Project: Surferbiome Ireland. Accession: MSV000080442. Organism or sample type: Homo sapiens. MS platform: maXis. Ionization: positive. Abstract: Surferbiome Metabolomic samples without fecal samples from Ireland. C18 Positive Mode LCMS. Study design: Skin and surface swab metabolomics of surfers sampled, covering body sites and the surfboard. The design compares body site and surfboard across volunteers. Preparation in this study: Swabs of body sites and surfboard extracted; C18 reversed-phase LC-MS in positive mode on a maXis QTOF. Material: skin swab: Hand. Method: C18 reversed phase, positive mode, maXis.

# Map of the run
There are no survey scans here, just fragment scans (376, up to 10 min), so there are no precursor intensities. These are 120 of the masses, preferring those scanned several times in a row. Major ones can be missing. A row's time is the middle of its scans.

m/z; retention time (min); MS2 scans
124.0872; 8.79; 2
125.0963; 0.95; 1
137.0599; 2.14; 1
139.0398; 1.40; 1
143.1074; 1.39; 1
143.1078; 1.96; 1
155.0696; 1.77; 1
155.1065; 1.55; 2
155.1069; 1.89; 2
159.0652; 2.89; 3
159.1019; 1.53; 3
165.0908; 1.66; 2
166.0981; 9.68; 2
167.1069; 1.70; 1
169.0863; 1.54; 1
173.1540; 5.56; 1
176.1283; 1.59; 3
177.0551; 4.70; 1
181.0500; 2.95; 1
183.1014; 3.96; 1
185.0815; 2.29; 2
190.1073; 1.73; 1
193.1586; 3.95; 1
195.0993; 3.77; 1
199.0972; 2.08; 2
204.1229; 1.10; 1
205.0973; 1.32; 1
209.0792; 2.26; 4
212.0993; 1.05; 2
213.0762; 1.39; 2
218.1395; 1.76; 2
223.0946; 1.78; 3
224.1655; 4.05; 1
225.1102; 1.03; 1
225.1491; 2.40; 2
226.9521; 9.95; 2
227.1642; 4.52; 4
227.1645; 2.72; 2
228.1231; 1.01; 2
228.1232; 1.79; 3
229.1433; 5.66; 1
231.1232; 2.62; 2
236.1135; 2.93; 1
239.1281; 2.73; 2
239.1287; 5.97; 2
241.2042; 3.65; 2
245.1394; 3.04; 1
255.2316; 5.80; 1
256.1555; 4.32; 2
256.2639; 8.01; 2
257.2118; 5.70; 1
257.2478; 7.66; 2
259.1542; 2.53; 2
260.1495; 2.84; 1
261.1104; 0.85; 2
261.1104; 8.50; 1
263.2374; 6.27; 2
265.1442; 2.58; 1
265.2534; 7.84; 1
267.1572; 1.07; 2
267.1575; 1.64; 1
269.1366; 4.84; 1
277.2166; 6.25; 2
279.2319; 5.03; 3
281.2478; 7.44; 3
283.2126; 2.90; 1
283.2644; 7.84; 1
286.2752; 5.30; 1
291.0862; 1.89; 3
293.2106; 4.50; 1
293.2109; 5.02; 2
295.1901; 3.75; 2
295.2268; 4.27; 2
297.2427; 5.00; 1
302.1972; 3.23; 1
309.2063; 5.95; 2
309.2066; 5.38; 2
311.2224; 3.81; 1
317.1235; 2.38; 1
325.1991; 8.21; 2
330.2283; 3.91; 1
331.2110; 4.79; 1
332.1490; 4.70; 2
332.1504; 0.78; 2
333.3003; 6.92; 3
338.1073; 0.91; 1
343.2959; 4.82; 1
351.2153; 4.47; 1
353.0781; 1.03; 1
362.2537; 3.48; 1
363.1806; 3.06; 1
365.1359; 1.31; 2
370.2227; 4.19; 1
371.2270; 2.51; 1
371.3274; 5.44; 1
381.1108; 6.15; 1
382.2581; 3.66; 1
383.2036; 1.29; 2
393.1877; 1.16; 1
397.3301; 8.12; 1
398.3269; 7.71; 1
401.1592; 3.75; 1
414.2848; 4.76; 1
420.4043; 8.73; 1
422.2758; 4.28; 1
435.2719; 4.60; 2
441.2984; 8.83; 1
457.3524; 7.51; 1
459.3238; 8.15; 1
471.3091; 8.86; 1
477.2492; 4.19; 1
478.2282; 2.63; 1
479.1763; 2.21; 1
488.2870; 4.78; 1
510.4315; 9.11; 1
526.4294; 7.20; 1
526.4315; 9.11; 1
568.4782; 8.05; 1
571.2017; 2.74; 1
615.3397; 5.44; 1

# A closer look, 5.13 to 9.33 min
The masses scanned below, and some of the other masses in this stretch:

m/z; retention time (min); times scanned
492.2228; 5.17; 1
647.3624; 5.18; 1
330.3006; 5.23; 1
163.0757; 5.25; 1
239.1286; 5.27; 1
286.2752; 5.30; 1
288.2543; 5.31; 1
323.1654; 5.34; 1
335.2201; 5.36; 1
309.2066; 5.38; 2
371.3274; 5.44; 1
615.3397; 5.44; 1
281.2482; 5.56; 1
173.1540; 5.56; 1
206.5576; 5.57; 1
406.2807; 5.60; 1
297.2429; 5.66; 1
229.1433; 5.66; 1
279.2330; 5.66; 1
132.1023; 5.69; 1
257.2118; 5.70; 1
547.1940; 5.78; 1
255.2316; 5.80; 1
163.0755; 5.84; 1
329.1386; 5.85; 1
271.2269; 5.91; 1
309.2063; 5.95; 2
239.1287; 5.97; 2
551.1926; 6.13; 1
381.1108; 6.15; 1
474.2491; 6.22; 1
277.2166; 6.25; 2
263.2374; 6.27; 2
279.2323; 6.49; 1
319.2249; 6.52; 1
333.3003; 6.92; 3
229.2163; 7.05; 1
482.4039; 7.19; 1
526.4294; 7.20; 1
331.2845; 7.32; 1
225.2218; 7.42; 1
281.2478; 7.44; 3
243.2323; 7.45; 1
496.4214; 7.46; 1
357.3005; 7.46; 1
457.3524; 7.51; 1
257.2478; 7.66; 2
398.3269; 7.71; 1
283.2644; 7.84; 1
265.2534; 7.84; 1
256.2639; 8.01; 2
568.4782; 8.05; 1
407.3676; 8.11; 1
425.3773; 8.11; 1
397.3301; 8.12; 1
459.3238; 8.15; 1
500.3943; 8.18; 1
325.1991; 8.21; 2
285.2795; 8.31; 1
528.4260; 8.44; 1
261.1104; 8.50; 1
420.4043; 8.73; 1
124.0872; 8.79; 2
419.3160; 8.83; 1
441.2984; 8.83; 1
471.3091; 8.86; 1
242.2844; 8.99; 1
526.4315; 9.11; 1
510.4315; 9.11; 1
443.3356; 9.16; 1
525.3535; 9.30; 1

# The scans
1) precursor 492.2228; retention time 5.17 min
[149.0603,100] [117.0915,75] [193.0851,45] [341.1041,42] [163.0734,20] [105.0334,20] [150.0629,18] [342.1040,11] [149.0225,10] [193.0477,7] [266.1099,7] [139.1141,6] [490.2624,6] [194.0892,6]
Likely formula C25H30O9 ([M+NH4]+, ion C25H34NO9+). This scan alone may not settle the call.
Fragment ions:
193.0851 = C11H13O3+
149.0603 = C9H9O2+
149.0225 = C8H5O3+
117.0915 = C6H13O2+
105.0334 = C7H5O+

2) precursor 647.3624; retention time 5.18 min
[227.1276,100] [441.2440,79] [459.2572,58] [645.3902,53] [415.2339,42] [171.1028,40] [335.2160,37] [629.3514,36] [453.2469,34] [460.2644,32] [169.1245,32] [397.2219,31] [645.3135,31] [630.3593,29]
Losses from the precursor: H2O to 629.3514. No formula scored well. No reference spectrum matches.

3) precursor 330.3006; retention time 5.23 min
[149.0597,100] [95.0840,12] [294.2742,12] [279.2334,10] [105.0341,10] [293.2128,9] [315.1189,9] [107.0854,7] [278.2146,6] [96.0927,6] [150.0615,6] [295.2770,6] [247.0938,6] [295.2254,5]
Tentative composition C19H40NO3+. This scan alone may not settle the call.

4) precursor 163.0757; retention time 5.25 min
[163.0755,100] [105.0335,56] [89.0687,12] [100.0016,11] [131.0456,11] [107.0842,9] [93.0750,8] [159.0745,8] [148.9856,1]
Tentative composition C10H11O2+. May be an in-source fragment.

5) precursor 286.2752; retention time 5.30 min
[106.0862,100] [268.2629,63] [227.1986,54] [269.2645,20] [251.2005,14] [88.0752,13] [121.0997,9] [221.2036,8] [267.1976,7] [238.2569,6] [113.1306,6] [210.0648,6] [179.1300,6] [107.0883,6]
Likely formula C17H35NO2 ([M+H]+, ion C17H36NO2+).
Fragment ions:
268.2629 = C17H34NO+ (H2O lost)
106.0862 = C4H12NO2+ (C13H24 lost)
88.0752 = C4H10NO+ (C13H26O lost)

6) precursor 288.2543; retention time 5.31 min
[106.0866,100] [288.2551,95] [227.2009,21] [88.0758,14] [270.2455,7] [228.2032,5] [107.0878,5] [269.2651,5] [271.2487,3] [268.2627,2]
[M+H]+ of C16H33NO3; a weak lead is Lauryl diethanolamide, CCCCCCCCCCCC(=O)N(CCO)CCO or something close to it. This scan alone may not settle the call.
Fragment ions:
288.2551 = precursor
227.2009 = C14H27O2+ (C2H7NO lost)
106.0866 = C4H12NO2+ (C12H22O lost)
88.0758 = C4H10NO+

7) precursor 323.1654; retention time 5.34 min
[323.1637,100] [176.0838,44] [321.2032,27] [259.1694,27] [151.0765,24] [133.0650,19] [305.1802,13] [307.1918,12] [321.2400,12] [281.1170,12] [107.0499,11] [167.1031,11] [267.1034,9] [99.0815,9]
The ion is C21H23O3+. This scan alone may not settle the call.

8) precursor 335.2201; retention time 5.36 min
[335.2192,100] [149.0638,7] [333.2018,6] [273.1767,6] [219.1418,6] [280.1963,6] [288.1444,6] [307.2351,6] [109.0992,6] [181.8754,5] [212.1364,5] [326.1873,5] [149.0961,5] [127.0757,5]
Tentative composition C18H32NaO4+.

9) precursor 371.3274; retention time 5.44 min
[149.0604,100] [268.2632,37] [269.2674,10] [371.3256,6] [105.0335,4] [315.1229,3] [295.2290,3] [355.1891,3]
The ion is C21H43N2O3+. This scan alone may not settle the call.
Fragment ions:
371.3256 = precursor
268.2632 = C17H34NO+ (C4H9NO2 lost)
149.0604 = C9H9O2+
105.0335 = C7H5O+

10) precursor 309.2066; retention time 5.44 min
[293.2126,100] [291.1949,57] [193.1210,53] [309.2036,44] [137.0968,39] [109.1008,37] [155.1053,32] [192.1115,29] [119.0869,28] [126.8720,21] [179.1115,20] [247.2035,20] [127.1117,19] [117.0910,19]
The ion is C18H29O4+. This scan alone may not settle the call.

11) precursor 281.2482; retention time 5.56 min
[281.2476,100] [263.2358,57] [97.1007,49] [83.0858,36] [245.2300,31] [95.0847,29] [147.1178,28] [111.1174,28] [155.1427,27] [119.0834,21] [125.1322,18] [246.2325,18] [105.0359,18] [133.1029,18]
Likely formula C18H32O2 ([M+H]+, ion C18H33O2+).
Fragment ions:
281.2476 = precursor
263.2358 = C18H31O+ (H2O lost)
155.1427 = C10H19O+ (C8H14O lost)
147.1178 = C11H15+
125.1322 = C9H17+ (C9H16O2 lost)
111.1174 = C8H15+ (C10H18O2 lost)
97.1007 = C7H13+ (C11H20O2 lost)
95.0847 = C7H11+ (C11H22O2 lost)
83.0858 = C6H11+ (C12H22O2 lost)

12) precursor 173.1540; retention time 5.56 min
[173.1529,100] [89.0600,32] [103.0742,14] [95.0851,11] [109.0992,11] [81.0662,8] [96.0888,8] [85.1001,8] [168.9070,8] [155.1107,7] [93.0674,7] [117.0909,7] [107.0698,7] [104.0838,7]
Likely formula C10H20O2 ([M+H]+, ion C10H21O2+).

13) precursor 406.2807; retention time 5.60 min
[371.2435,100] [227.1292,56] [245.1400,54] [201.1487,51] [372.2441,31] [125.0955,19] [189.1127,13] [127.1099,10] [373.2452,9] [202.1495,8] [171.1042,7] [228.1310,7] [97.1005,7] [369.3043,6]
Tentative composition C20H40NO7+. This ion alone may not settle the call.
Fragment ions:
371.2435 = C20H35O6+ (H2O + NH3 lost)
201.1487 = C11H21O3+
189.1127 = C9H17O4+
125.0955 = C8H13O+
97.1005 = C7H13+

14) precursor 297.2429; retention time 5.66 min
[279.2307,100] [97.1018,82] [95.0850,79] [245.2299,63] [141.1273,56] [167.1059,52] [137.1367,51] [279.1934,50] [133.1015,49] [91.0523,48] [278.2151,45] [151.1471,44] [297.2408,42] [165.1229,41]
The ion is C18H33O3+. Much of the strong signal is not assigned to this ion.

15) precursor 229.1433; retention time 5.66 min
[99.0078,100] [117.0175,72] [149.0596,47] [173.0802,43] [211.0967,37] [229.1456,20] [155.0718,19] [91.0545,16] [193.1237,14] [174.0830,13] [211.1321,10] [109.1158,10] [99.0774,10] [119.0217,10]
The ion is C12H21O4+.
Chance of each structure for C12H20O4 [M+H]+:
Dibutyl maleate, CCCCOC(=O)C=CC(=O)OCCCC (0.25)
bis(2-methylpropyl) (E)-but-2-enedioate, CC(C)COC(=O)C=CC(=O)OCC(C)C (0.13)
1-O-butan-2-yl 4-O-tert-butyl (E)-but-2-enedioate, CCC(C)OC(=O)C=CC(=O)OC(C)(C)C (0.04)
other (0.58)
Fragment ions:
229.1456 = precursor
211.1321 = C12H19O3+ (H2O lost)
173.0802 = C8H13O4+ (C4H8 lost)
149.0596 = C9H9O2+
117.0175 = C4H5O4+ (C8H16 lost)
99.0078 = C4H3O3+ (C8H18O lost)
91.0545 = C7H7+

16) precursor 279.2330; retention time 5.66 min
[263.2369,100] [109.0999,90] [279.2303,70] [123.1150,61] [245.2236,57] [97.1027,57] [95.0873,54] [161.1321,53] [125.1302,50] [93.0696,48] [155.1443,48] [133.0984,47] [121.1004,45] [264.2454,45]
The ion is C18H31O2+. Much of the strong signal is not assigned to this ion.

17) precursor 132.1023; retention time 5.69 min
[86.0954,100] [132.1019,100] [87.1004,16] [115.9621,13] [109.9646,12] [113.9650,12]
[M+H]+ of C6H13NO2; a weak lead is Leucine, CC(C)CC(N)C(=O)O or something close to it.
Fragment ions:
132.1019 = precursor
86.0954 = C5H12N+ (CH2O2 lost)

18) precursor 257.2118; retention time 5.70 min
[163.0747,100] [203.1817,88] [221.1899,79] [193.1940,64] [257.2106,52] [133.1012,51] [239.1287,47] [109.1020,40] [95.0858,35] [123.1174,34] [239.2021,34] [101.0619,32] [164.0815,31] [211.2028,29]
The ion is C15H29O3+.

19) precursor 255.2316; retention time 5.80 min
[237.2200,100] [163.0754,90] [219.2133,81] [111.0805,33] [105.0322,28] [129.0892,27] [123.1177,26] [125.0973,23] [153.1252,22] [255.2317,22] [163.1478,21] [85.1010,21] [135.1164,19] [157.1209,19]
The ion is C16H31O2+.

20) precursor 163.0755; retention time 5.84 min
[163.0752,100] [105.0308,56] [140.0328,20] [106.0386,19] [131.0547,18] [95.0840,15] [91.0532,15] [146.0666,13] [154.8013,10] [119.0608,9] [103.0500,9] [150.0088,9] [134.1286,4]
Likely formula C10H10O2 ([M+H]+, ion C10H11O2+). Much of the strong signal is not assigned to this ion.

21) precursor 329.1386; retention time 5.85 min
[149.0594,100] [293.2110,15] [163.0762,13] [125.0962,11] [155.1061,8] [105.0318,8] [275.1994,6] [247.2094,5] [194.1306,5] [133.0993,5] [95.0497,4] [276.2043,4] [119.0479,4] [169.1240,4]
Likely formula C19H20O5 ([M+H]+, ion C19H21O5+).
Fragment ions:
163.0762 = C10H11O2+ (C9H10O3 lost)
155.1061 = C9H15O2+ (C10H6O3 lost)
149.0594 = C9H9O2+ (C10H12O3 lost)
125.0962 = C8H13O+
95.0497 = C6H7O+

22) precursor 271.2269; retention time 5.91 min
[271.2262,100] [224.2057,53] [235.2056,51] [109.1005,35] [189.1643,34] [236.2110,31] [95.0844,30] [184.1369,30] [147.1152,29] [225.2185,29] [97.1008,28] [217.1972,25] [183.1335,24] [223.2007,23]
The ion is C16H31O3+. This scan alone may not settle the call.

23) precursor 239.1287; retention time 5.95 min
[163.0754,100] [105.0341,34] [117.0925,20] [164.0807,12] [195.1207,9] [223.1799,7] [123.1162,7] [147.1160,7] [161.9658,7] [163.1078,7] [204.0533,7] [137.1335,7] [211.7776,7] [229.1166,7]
Likely formula C13H18O4 ([M+H]+, ion C13H19O4+).
Chance of each structure for C13H18O4 [M+H]+:
1-(2-hydroxypropoxy)propan-2-yl benzoate, CC(O)COCC(C)OC(=O)c1ccccc1 (0.38)
1-(1-hydroxypropan-2-yloxy)propan-2-yl benzoate, CC(CO)OCC(C)OC(=O)c1ccccc1 (0.08)
other (0.54)
Fragment ions:
163.0754 = C10H11O2+ (C3H8O2 lost)
147.1160 = C11H15+ (C2H4O4 lost)
123.1162 = C9H15+ (C4H4O4 lost)
105.0341 = C7H5O+ (C6H14O3 lost)

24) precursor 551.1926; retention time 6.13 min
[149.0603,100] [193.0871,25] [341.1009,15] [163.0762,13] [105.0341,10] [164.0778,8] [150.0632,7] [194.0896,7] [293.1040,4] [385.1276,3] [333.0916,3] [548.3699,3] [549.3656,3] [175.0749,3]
Likely formula C30H30O10 ([M+H]+, ion C30H31O10+).
Chance of each structure for C30H30O10 [M+H]+:
O=C(OCCOCCOC(=O)c1ccccc1C(=O)OCCOCCOC(=O)c1ccccc1)c1ccccc1 (in silico) (0.22)
other (0.78)
Fragment ions:
341.1009 = C19H17O6+
193.0871 = C11H13O3+
163.0762 = C10H11O2+
149.0603 = C9H9O2+
105.0341 = C7H5O+

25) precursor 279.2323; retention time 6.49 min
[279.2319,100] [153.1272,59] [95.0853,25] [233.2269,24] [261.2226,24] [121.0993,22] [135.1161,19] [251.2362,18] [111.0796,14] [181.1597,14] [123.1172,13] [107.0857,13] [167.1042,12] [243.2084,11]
The ion is C18H31O2+.
Fragment ions:
279.2319 = precursor
261.2226 = C18H29O+ (H2O lost)
251.2362 = C17H31O+ (CO lost)
233.2269 = C17H29+ (CH2O2 lost)
181.1597 = C12H21O+ (C6H10O lost)
153.1272 = C10H17O+ (C8H14O lost)
135.1161 = C10H15+ (C8H16O2 lost)
123.1172 = C9H15+ (C9H16O2 lost)
111.0796 = C7H11O+ (C11H20O lost)
107.0857 = C8H11+ (C10H20O2 lost)
95.0853 = C7H11+ (C11H20O2 lost)

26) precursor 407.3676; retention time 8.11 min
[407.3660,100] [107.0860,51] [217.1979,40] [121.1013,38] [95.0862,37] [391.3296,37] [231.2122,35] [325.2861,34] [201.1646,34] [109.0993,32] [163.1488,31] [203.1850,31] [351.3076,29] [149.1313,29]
Tentative composition C30H47+. Much of the strong signal is not assigned to this ion.

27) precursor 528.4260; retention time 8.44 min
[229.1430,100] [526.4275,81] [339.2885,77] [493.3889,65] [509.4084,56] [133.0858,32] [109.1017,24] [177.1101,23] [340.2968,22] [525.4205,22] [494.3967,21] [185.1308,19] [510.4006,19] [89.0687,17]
Losses from the precursor: H2O + NH3 to 493.3889. Low-mass fragments fit 109.1017 C8H13+. No formula scored well. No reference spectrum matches.

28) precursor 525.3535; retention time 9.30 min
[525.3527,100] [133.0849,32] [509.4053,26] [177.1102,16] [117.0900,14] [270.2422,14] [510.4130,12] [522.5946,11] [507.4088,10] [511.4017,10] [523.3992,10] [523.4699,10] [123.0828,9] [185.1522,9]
No formula scored well. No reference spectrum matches.

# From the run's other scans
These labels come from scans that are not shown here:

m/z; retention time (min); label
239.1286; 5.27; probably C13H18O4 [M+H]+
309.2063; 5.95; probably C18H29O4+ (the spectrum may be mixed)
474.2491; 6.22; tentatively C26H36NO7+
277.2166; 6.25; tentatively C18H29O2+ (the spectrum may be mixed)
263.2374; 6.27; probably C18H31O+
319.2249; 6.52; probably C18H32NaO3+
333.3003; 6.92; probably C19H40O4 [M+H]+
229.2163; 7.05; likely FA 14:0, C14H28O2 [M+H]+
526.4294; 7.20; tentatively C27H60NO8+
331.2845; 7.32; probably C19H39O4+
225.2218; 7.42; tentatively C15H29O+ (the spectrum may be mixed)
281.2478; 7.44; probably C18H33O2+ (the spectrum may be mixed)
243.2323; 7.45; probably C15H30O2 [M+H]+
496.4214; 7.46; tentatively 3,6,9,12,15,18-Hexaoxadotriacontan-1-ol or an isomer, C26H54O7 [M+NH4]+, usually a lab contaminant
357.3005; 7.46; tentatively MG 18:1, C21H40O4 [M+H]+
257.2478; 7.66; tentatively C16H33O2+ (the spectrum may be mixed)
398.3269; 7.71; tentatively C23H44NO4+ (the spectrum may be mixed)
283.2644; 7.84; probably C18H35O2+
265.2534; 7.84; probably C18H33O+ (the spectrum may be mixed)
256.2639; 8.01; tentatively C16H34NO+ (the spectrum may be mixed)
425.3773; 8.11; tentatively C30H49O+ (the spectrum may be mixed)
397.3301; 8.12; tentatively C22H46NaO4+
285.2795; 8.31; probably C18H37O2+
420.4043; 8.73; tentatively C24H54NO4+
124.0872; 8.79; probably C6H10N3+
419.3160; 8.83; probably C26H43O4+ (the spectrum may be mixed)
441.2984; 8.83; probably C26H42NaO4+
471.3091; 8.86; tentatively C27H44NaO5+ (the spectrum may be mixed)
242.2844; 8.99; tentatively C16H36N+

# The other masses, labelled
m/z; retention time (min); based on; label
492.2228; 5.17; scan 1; probably C25H30O9 [M+NH4]+
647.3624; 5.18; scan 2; unknown
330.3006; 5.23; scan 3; tentatively C19H40NO3+
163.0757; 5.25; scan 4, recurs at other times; tentatively C10H11O2+ (perhaps background, or a peak's tail)
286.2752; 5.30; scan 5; probably C17H35NO2 [M+H]+
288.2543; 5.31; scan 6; tentatively Lauryl diethanolamide or an isomer, C16H33NO3 [M+H]+, usually a lab contaminant
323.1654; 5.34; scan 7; probably C21H23O3+
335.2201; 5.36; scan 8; tentatively C18H32NaO4+
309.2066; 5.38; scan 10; probably C18H29O4+
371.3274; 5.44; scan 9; probably C21H43N2O3+
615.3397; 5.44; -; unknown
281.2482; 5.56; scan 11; probably C18H32O2 [M+H]+
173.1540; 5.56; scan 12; probably C10H20O2 [M+H]+
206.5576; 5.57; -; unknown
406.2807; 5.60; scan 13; tentatively C20H40NO7+
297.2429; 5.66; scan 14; probably C18H33O3+ (the spectrum may be mixed)
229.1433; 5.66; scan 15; C12H21O4+
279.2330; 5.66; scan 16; probably C18H31O2+ (the spectrum may be mixed)
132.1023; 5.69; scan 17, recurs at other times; tentatively Leucine or an isomer, C6H13NO2 [M+H]+ (perhaps background, or a peak's tail)
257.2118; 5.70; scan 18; probably C15H29O3+
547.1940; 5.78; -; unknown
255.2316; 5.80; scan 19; probably C16H31O2+
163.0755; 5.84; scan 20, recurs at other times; probably C10H10O2 [M+H]+ (the spectrum may be mixed) (perhaps background, or a peak's tail)
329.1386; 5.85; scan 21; probably C19H20O5 [M+H]+
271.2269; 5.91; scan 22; probably C16H31O3+
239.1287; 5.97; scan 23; probably C13H18O4 [M+H]+
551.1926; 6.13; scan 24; probably C30H30O10 [M+H]+
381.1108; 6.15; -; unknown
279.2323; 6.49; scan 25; C18H31O2+
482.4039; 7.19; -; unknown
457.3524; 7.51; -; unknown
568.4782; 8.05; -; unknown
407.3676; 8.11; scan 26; tentatively C30H47+ (the spectrum may be mixed)
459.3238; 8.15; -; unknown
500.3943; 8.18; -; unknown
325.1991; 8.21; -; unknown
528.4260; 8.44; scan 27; unknown
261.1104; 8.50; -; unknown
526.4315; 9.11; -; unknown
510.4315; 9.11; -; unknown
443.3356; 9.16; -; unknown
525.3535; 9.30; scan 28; unknown